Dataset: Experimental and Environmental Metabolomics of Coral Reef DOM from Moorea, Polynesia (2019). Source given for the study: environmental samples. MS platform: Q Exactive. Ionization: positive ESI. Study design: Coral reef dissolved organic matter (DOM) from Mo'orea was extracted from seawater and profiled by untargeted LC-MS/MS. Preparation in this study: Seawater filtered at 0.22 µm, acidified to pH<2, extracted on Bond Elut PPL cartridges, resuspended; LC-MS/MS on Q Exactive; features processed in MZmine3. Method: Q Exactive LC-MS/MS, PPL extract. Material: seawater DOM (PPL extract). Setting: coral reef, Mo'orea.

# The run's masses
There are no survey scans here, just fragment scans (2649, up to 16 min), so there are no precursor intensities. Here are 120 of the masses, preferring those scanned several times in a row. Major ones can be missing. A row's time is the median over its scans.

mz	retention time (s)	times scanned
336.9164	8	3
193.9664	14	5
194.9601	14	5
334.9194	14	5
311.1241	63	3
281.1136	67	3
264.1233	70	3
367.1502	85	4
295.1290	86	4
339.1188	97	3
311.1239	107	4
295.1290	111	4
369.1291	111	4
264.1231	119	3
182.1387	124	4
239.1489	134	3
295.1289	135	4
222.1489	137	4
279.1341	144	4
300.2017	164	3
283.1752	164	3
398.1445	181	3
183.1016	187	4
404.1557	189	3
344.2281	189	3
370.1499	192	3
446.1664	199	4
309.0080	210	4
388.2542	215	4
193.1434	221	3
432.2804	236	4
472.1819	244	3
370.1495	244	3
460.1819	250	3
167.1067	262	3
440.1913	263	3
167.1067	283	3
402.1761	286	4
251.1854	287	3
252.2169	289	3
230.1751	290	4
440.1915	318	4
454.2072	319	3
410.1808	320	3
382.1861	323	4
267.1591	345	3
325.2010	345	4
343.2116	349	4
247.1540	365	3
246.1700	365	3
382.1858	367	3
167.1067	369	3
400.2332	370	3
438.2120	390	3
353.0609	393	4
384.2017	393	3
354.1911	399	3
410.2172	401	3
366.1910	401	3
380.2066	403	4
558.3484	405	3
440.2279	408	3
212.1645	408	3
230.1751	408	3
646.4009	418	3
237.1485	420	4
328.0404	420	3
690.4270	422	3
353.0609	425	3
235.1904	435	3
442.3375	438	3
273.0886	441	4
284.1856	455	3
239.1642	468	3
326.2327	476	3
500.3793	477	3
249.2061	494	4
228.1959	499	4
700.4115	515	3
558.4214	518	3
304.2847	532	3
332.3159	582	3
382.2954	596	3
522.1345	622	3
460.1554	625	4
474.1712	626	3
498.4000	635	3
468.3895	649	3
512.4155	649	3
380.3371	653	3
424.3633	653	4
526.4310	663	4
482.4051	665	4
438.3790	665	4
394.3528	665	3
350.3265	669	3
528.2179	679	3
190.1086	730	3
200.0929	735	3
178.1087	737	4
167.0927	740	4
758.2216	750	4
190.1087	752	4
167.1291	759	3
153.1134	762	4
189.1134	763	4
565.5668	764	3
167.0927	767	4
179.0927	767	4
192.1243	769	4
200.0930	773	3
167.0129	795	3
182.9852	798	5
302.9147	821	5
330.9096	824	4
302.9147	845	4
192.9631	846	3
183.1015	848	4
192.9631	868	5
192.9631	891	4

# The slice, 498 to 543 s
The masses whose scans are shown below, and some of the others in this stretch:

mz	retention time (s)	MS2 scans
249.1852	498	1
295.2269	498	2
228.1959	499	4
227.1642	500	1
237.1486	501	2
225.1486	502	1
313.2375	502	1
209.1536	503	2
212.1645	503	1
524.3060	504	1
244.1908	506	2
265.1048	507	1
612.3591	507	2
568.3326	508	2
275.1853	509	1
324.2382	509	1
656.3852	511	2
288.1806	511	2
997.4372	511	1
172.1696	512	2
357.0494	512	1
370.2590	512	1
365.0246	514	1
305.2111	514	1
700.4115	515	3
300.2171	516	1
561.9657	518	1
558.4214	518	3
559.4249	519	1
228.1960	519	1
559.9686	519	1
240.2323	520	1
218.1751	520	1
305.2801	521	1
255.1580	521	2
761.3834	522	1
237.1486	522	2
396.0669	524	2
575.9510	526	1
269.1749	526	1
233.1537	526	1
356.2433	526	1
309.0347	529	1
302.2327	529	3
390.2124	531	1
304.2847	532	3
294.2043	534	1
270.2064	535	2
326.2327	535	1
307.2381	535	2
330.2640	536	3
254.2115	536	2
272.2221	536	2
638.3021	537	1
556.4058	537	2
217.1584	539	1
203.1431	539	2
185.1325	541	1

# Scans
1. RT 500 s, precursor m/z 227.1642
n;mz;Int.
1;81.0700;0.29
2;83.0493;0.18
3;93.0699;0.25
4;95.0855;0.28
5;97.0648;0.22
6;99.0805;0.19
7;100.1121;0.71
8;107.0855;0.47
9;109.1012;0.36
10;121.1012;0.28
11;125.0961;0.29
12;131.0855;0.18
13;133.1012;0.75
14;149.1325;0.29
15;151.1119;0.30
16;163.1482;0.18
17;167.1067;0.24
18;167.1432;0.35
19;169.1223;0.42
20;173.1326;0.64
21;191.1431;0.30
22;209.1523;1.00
Ion C13H23O3+, likely [M+H]+ of C13H22O3; structure open.
Candidates for C13H22O3 [M+H]+, with the chance of each: tridecane-2,7,12-trione, CC(=O)CCCCC(=O)CCCCC(C)=O, p=0.19; something else, p=0.81
Peak formulas, by exact mass: 81.0700 = C6H9+; 83.0493 = C5H7O+; 93.0699 = C7H9+; 95.0855 = C7H11+; 97.0648 = C6H9O+; 99.0805 = C6H11O+; 107.0855 = C8H11+; 109.1012 = C8H13+; 121.1012 = C9H13+; 125.0961 = C8H13O+; 131.0855 = C10H11+; 133.1012 = C10H13+; 149.1325 = C11H17+; 151.1119 = C10H15O+; 163.1482 = C12H19+; 167.1067 = C10H15O2+; 167.1432 = C11H19O+; 169.1223 = C10H17O2+; 173.1326 = C13H17+; 191.1431 = C13H19O+

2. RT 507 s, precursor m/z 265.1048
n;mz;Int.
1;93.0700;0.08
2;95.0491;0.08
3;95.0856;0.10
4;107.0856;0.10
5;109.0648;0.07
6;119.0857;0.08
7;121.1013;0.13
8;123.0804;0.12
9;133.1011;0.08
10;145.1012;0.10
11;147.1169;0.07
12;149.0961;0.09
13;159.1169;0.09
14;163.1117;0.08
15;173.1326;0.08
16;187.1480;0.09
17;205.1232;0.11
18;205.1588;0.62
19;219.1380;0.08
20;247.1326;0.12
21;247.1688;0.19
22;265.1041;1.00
Ion formula probably C12H18NaO5+.
Peak formulas, by exact mass: 93.0700 = C7H9+; 95.0491 = C6H7O+; 95.0856 = C7H11+; 107.0856 = C8H11+; 109.0648 = C7H9O+; 119.0857 = C9H11+; 121.1013 = C9H13+; 123.0804 = C8H11O+; 133.1011 = C10H13+; 145.1012 = C11H13+; 147.1169 = C11H15+; 149.0961 = C10H13O+; 163.1117 = C11H15O+; 265.1041 = C12H18NaO5+ (precursor)

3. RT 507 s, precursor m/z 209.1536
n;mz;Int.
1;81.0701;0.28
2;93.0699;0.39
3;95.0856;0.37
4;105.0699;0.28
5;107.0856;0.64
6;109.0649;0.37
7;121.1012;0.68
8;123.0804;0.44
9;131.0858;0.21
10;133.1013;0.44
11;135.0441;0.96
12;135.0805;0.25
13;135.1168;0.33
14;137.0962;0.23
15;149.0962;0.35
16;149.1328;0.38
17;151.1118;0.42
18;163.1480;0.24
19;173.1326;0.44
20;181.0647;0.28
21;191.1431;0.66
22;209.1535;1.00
Appears at about the same time as scan 1, and the two masses fit one molecule, C13H22O3, as [M+H]+ there and [M+H-H2O]+ here. That would make the ion C13H21O2+.
Candidates for C13H20O2 [M+H]+, with the chance of each: CC(=O)C=CC12OC1(C)CCCC2(C)C, p=0.11; 3,3,5-trimethyl-4-[(E)-3-oxobut-1-enyl]cyclohexan-1-one, CC(=O)C=CC1C(C)CC(=O)CC1(C)C, p=0.03; something else, p=0.86
Peak formulas, by exact mass: 81.0701 = C6H9+; 93.0699 = C7H9+; 95.0856 = C7H11+; 105.0699 = C8H9+; 107.0856 = C8H11+; 109.0649 = C7H9O+; 121.1012 = C9H13+; 123.0804 = C8H11O+; 131.0858 = C10H11+; 133.1013 = C10H13+; 135.0805 = C9H11O+; 135.1168 = C10H15+; 137.0962 = C9H13O+; 149.0962 = C10H13O+; 149.1328 = C11H17+; 151.1118 = C10H15O+; 163.1480 = C12H19+; 173.1326 = C13H17+; 191.1431 = C13H19O+; 209.1535 = C13H21O2+ (precursor)

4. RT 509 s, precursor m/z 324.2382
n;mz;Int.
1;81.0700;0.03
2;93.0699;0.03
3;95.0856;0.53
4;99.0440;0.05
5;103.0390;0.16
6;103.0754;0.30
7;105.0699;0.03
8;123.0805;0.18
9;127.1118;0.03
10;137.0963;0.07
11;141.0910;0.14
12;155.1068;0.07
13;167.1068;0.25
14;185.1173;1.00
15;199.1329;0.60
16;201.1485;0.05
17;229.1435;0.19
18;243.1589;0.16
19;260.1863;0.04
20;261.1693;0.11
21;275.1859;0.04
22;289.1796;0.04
Ion C15H34NO6+, likely [M+NH4]+ of C15H30O6; structure open.
Peak formulas, by exact mass: 95.0856 = C7H11+; 99.0440 = C5H7O2+; 103.0390 = C4H7O3+; 103.0754 = C5H11O2+; 123.0805 = C8H11O+; 137.0963 = C9H13O+; 141.0910 = C8H13O2+; 155.1068 = C9H15O2+; 167.1068 = C10H15O2+; 229.1435 = C12H21O4+; 243.1589 = C13H23O4+; 260.1863 = C13H26NO4+; 261.1693 = C13H25O5+; 275.1859 = C14H27O5+

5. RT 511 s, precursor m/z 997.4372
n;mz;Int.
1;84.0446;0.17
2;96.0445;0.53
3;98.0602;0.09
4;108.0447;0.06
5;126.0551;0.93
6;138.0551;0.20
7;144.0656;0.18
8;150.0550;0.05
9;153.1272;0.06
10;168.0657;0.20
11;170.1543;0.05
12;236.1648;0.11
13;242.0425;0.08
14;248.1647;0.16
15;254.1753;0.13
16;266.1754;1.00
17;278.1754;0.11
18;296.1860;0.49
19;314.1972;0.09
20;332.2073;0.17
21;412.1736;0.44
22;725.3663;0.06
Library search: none. No formula scored well. Small ions: 170.1543 C10H20NO+, 168.0657 C8H10NO3+, 153.1272 C10H17O+, 144.0656 C6H10NO3+, 138.0551 C7H8NO2+, 126.0551 C6H8NO2+, 108.0447 C6H6NO+, 98.0602 C5H8NO+, 96.0445 C5H6NO+, 84.0446 C4H6NO+. Often a marker: 84.0446 (glutamate or glutamine fragment); isomers are possible.

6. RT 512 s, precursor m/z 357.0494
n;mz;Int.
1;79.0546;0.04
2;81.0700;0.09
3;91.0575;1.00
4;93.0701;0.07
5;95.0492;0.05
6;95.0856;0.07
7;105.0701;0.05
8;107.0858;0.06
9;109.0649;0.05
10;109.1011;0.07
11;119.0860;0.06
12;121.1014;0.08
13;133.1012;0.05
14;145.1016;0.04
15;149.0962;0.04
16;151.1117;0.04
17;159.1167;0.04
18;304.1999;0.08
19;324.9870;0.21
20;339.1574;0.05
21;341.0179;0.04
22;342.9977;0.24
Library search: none. Formula candidates: C15H18ClN2O2S2+, score 0.17. Small ions: 133.1012 C10H13+, 121.1014 C9H13+, 119.0860 C9H11+, 109.1011 C8H13+, 109.0649 C7H9O+, 107.0858 C8H11+, 95.0856 C7H11+, 95.0492 C6H7O+, 93.0701 C7H9+, 81.0700 C6H9+.

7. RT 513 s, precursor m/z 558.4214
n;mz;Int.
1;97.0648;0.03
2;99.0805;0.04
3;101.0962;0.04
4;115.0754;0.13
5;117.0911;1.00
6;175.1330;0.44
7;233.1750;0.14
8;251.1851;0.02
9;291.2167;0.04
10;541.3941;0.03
[M+NH4]+ of C27H56O10; best candidate, uncertain: PPG (9), CC(O)COC(C)COC(C)COC(C)COC(C)COC(C)COC(C)COC(C)COC(C)CO. Likely class: Organooxygen compounds.
Candidates for C27H56O10 [M+NH4]+, with the chance of each: PPG (9), CC(O)COC(C)COC(C)COC(C)COC(C)COC(C)COC(C)COC(C)COC(C)CO, p=0.67; something else, p=0.33
Peak formulas, by exact mass: 99.0805 = C6H11O+; 115.0754 = C6H11O2+; 117.0911 = C6H13O2+; 175.1330 = C9H19O3+; 233.1750 = C12H25O4+

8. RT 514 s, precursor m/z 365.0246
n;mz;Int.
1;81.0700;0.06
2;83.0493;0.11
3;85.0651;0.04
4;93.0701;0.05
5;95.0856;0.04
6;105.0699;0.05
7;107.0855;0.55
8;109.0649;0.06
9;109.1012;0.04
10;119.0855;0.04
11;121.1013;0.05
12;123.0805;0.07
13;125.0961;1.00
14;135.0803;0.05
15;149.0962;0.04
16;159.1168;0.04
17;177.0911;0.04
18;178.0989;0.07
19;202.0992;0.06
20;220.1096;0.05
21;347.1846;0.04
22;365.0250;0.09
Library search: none. Formula candidates: C14H14BrN4O3+, score 0.38; C17H14ClO5S+, score 0.23. Small ions: 135.0803 C9H11O+, 125.0961 C8H13O+, 123.0805 C8H11O+, 109.0649 C7H9O+, 107.0855 C8H11+, 93.0701 C7H9+, 83.0493 C5H7O+, 81.0700 C6H9+.

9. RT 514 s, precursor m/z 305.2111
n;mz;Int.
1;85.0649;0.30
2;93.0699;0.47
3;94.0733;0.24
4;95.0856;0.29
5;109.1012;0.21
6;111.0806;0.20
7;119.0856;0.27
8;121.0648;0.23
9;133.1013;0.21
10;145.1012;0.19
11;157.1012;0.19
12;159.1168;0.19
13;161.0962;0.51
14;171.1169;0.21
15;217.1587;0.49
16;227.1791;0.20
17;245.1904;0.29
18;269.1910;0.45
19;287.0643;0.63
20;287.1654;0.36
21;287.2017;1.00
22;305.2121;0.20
Ion C19H29O3+, likely [M+H]+ of C19H28O3; structure open.
Candidates for C19H28O3 [M+H]+, with the chance of each: 11-Ketoandrosterone, CC12CC(=O)C3C(CCC4CC(O)CCC43C)C1CCC2=O, p=0.14; OC12OC34CCCCC3CC13CCC2CC1CCCCC13O4, p=0.05; something else, p=0.81
Peak formulas, by exact mass: 85.0649 = C5H9O+; 93.0699 = C7H9+; 95.0856 = C7H11+; 109.1012 = C8H13+; 111.0806 = C7H11O+; 119.0856 = C9H11+; 121.0648 = C8H9O+; 133.1013 = C10H13+; 145.1012 = C11H13+; 157.1012 = C12H13+; 159.1168 = C12H15+; 161.0962 = C11H13O+; 171.1169 = C13H15+; 217.1587 = C15H21O+; 227.1791 = C17H23+; 245.1904 = C17H25O+; 269.1910 = C19H25O+; 305.2121 = C19H29O3+ (precursor)

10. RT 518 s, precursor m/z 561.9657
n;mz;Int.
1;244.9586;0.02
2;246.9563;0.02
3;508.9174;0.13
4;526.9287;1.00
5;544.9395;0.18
Reads as inorganic or metal-containing ion.

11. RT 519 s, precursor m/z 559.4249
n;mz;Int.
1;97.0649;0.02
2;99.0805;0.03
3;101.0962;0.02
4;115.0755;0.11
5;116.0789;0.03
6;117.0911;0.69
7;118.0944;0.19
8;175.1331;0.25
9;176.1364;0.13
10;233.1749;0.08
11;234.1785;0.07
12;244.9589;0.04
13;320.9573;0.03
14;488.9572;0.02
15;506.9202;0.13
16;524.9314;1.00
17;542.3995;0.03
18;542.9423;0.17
Composition C27H60NO10+; not identified further. What was isolated is the M+1 isotope of that ion.

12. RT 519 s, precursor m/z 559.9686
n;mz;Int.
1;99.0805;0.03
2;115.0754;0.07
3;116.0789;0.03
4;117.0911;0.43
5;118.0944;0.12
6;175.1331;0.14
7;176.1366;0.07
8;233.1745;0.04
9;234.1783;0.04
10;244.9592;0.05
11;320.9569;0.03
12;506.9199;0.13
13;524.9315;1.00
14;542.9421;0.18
Reads as inorganic or metal-containing ion.

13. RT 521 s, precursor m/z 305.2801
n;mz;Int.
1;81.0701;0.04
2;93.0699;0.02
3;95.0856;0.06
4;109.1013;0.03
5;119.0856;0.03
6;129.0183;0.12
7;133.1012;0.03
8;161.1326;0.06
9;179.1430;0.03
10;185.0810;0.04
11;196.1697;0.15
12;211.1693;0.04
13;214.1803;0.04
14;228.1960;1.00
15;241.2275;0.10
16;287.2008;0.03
Ion formula probably C16H37N2O3+. Another ion of the same compound would help confirm this.
Peak formulas, by exact mass: 95.0856 = C7H11+; 161.1326 = C12H17+; 228.1960 = C13H26NO2+; 241.2275 = C14H29N2O+

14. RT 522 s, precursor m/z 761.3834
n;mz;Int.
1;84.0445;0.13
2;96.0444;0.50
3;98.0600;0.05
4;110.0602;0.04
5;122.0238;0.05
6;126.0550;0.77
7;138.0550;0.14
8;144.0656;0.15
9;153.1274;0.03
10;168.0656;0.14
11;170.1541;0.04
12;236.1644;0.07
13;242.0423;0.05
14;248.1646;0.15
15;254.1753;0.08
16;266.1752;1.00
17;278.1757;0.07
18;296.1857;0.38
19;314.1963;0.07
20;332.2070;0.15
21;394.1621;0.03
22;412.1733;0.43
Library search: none. No formula scored well. Small ions: 168.0656 C8H10NO3+, 144.0656 C6H10NO3+, 138.0550 C7H8NO2+, 126.0550 C6H8NO2+, 96.0444 C5H6NO+, 84.0445 C4H6NO+.

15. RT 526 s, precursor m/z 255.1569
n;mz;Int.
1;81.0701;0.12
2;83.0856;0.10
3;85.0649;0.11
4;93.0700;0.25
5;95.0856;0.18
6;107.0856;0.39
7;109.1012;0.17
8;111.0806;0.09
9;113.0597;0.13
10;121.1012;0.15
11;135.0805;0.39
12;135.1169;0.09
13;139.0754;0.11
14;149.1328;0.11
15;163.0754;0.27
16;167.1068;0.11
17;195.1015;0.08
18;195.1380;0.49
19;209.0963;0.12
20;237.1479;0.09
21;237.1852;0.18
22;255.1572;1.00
Ion C12H24NaO4+, likely [M+Na]+ of C12H24O4; structure open.
Peak formulas, by exact mass: 81.0701 = C6H9+; 83.0856 = C6H11+; 85.0649 = C5H9O+; 93.0700 = C7H9+; 95.0856 = C7H11+; 107.0856 = C8H11+; 109.1012 = C8H13+; 111.0806 = C7H11O+; 113.0597 = C6H9O2+; 121.1012 = C9H13+; 135.0805 = C9H11O+; 135.1169 = C10H15+; 139.0754 = C8H11O2+; 149.1328 = C11H17+; 167.1068 = C10H15O2+; 195.1380 = C12H19O2+; 255.1572 = C12H24NaO4+ (precursor)

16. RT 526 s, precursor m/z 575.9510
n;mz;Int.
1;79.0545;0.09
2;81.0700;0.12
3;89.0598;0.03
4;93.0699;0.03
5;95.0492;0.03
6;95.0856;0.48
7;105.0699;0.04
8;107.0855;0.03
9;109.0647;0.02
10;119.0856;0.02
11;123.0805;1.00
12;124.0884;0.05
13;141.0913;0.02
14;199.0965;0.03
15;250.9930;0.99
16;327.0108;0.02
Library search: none. No formula scored well. Small ions: 123.0805 C8H11O+, 95.0856 C7H11+, 81.0700 C6H9+, 79.0545 C6H7+.

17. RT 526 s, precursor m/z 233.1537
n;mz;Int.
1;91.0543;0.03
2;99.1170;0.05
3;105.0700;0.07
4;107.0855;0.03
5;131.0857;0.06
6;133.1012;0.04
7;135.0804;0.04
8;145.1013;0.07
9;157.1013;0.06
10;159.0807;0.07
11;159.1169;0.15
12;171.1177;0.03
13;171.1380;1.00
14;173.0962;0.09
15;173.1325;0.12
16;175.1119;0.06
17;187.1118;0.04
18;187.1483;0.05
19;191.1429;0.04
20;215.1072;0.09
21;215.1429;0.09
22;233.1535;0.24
Composition C15H21O2+; not identified further.

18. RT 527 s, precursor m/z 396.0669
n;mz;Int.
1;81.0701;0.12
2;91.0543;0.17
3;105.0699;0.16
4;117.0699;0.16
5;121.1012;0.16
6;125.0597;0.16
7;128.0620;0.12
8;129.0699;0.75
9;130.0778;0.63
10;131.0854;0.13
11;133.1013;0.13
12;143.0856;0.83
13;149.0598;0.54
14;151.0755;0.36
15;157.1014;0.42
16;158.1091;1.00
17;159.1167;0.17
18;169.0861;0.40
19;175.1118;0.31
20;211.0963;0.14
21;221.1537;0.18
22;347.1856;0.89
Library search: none. No formula scored well. Small ions: 169.0861 C9H13O3+, 159.1167 C12H15+, 157.1014 C12H13+, 151.0755 C9H11O2+, 143.0856 C11H11+, 133.1013 C10H13+, 131.0854 C10H11+, 129.0699 C10H9+, 125.0597 C7H9O2+, 121.1012 C9H13+, 117.0699 C9H9+, 105.0699 C8H9+, 91.0543 C7H7+, 81.0701 C6H9+. Often a marker: 91.0543 (benzyl or tropylium); isomers are possible.

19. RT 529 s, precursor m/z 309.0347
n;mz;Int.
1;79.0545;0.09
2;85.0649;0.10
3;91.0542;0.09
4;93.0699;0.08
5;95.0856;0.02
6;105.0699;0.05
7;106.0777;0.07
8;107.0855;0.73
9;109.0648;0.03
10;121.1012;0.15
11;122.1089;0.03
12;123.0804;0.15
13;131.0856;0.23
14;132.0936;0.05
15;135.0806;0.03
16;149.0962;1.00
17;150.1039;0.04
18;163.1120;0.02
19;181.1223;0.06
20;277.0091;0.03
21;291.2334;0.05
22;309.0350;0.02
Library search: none. Formula candidates: C15H14ClO3S+, score 0.13. Small ions: 107.0855 C8H11+, 105.0699 C8H9+, 93.0699 C7H9+, 91.0542 C7H7+, 85.0649 C5H9O+, 79.0545 C6H7+.

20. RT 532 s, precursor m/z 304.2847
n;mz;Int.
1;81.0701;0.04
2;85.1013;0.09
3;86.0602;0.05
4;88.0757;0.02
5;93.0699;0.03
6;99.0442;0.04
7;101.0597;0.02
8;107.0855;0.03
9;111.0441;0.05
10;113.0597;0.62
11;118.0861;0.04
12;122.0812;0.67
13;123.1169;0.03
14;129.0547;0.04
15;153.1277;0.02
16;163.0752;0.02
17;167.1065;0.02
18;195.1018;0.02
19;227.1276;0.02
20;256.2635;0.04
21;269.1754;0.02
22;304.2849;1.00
Ion formula probably C17H38NO3+.
Candidates for C17H37NO3 [M+H]+, with the chance of each: N,N-bis(2-hydroxyethyl)tridecan-1-amine oxide, CCCCCCCCCCCCC[N+]([O-])(CCO)CCO, p=0.44; something else, p=0.56
Peak formulas, by exact mass: 81.0701 = C6H9+; 85.1013 = C6H13+; 86.0602 = C4H8NO+; 93.0699 = C7H9+; 99.0442 = C5H7O2+; 107.0855 = C8H11+; 113.0597 = C6H9O2+; 118.0861 = C5H12NO2+; 122.0812 = C4H12NO3+; 123.1169 = C9H15+; 256.2635 = C16H34NO+; 304.2849 = C17H38NO3+ (precursor)

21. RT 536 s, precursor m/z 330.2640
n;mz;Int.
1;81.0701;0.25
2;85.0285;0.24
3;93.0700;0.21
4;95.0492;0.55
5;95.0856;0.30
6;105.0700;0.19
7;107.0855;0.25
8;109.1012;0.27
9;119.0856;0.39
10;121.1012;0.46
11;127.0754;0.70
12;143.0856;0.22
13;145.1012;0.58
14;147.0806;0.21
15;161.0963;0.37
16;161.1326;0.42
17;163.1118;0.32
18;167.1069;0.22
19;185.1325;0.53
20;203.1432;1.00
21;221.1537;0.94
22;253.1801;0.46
Ion C18H36NO4+, likely [M+NH4]+ of C18H32O4; structure open. This scan alone may not settle the call.
Peak formulas, by exact mass: 81.0701 = C6H9+; 85.0285 = C4H5O2+; 93.0700 = C7H9+; 95.0492 = C6H7O+; 95.0856 = C7H11+; 105.0700 = C8H9+; 107.0855 = C8H11+; 109.1012 = C8H13+; 119.0856 = C9H11+; 121.1012 = C9H13+; 127.0754 = C7H11O2+; 143.0856 = C11H11+; 145.1012 = C11H13+; 147.0806 = C10H11O+; 161.0963 = C11H13O+; 161.1326 = C12H17+; 163.1118 = C11H15O+; 167.1069 = C10H15O2+; 253.1801 = C15H25O3+

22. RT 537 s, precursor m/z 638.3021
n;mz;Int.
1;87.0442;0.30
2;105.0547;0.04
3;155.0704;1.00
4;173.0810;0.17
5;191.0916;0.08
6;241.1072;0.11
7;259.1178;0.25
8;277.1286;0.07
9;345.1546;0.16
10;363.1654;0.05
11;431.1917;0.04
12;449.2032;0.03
Likely CC(O)CC(=O)OC(C)CC(=O)OC(C)CC(=O)OC(C)CC(=O)OC(C)CC(=O)OC(C)CC(=O)OC(C)CC(=O)O (C28H44O15, [M+NH4]+). Likely class: Carboxylic acids and derivatives.
Candidates for C28H44O15 [M+NH4]+, with the chance of each: CC(O)CC(=O)OC(C)CC(=O)OC(C)CC(=O)OC(C)CC(=O)OC(C)CC(=O)OC(C)CC(=O)OC(C)CC(=O)O, p=0.75; something else, p=0.25
Peak formulas, by exact mass: 87.0442 = C4H7O2+; 105.0547 = C4H9O3+; 155.0704 = C8H11O3+; 173.0810 = C8H13O4+; 191.0916 = C8H15O5+; 241.1072 = C12H17O5+; 259.1178 = C12H19O6+; 277.1286 = C12H21O7+; 345.1546 = C16H25O8+; 363.1654 = C16H27O9+; 431.1917 = C20H31O10+

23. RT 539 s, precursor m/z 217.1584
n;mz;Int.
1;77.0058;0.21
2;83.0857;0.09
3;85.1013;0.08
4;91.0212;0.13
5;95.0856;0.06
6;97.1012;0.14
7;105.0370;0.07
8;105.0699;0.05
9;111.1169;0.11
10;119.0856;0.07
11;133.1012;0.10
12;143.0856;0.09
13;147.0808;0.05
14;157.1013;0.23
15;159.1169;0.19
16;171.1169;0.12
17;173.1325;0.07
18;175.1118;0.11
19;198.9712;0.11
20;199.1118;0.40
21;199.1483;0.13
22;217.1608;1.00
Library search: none. No formula scored well. Precursor loses H2O to 199.1483, C3H6 to 175.1118, C2H6O to 171.1169. Small ions: 173.1325 C13H17+, 171.1169 C13H15+, 159.1169 C12H15+, 157.1013 C12H13+, 143.0856 C11H11+, 133.1012 C10H13+, 119.0856 C9H11+, 111.1169 C8H15+, 105.0699 C8H9+, 97.1012 C7H13+, 95.0856 C7H11+, 85.1013 C6H13+, 83.0857 C6H11+.

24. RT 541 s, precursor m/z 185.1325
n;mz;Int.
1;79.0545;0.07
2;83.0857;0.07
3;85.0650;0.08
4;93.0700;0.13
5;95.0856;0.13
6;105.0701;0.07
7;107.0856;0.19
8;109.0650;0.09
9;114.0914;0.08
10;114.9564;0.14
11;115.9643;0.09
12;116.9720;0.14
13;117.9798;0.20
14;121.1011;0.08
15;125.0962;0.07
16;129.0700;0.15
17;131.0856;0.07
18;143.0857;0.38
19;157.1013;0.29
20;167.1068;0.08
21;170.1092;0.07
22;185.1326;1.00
Ion formula probably C14H17+.
Peak formulas, by exact mass: 79.0545 = C6H7+; 83.0857 = C6H11+; 93.0700 = C7H9+; 95.0856 = C7H11+; 105.0701 = C8H9+; 107.0856 = C8H11+; 121.1011 = C9H13+; 129.0700 = C10H9+; 131.0856 = C10H11+; 143.0857 = C11H11+; 157.1013 = C12H13+; 170.1092 = C13H14+•; 185.1326 = C14H17+ (precursor)

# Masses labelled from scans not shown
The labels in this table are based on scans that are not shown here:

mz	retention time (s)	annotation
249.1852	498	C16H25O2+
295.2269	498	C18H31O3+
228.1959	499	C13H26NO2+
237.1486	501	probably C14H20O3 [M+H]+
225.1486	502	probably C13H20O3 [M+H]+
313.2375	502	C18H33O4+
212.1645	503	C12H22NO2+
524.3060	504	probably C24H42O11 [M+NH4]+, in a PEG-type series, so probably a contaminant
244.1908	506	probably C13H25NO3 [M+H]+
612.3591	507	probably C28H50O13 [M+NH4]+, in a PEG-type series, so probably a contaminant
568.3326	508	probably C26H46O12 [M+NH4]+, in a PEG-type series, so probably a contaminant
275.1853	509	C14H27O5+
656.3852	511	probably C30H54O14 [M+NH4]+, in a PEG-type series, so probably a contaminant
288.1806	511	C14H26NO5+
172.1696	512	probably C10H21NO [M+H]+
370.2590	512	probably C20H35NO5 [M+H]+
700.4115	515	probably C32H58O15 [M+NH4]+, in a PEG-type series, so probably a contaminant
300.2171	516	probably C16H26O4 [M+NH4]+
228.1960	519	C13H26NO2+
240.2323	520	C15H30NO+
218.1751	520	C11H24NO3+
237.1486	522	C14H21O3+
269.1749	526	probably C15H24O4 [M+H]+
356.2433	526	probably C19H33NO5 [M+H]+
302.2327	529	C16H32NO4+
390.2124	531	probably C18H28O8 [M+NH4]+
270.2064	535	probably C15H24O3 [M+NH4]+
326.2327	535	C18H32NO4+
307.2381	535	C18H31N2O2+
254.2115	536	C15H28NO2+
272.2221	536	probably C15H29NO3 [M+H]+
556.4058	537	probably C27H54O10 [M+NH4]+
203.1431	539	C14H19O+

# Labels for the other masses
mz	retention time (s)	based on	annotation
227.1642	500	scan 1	probably C13H22O3 [M+H]+
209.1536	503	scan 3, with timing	probably [M+H-H2O]+ of the molecule that gives 227.1642 (C13H22O3)
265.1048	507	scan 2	tentatively C12H18NaO5+
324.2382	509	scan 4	probably C15H30O6 [M+NH4]+
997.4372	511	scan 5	unlabelled
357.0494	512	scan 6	unlabelled
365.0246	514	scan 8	unlabelled
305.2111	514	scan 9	probably C19H28O3 [M+H]+
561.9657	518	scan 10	probably an inorganic or metal-containing ion
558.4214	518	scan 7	tentatively PPG (9), C27H56O10 [M+NH4]+, usually a lab contaminant
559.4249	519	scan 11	perhaps an isotope peak of C27H60NO10+
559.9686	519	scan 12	probably an inorganic or metal-containing ion
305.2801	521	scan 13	tentatively C16H37N2O3+
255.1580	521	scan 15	probably C12H24O4 [M+Na]+
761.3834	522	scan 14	unlabelled
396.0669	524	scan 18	unlabelled
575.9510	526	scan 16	unlabelled
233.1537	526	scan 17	probably C15H21O2+
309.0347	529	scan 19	unlabelled
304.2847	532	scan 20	tentatively C17H38NO3+
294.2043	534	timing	probably [M+Na]+ of the molecule that gives 272.2221 (C15H29NO3)
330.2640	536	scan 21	probably C18H32O4 [M+NH4]+
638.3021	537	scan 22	likely CC(O)CC(=O)OC(C)CC(=O)OC(C)CC(=O)OC(C)CC(=O)OC(C)CC(=O)OC(C)CC(=O)OC(C)CC(=O)O, C28H44O15 [M+NH4]+, usually a lab contaminant
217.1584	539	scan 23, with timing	probably [M+H-2H2O]+ of the molecule that gives 270.2064 (C15H24O3)
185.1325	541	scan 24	tentatively C14H17+

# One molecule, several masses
- At 500 s, 2 masses probably come from one molecule, C13H22O3: 227.1642 [M+H]+ and 209.1536 [M+H-H2O]+.
- At 535 s, 2 masses probably come from one molecule, C15H24O3: 270.2064 [M+NH4]+ and 217.1584 [M+H-2H2O]+.
- At 536 s, 2 masses probably come from one molecule, C15H29NO3: 272.2221 [M+H]+ and 294.2043 [M+Na]+.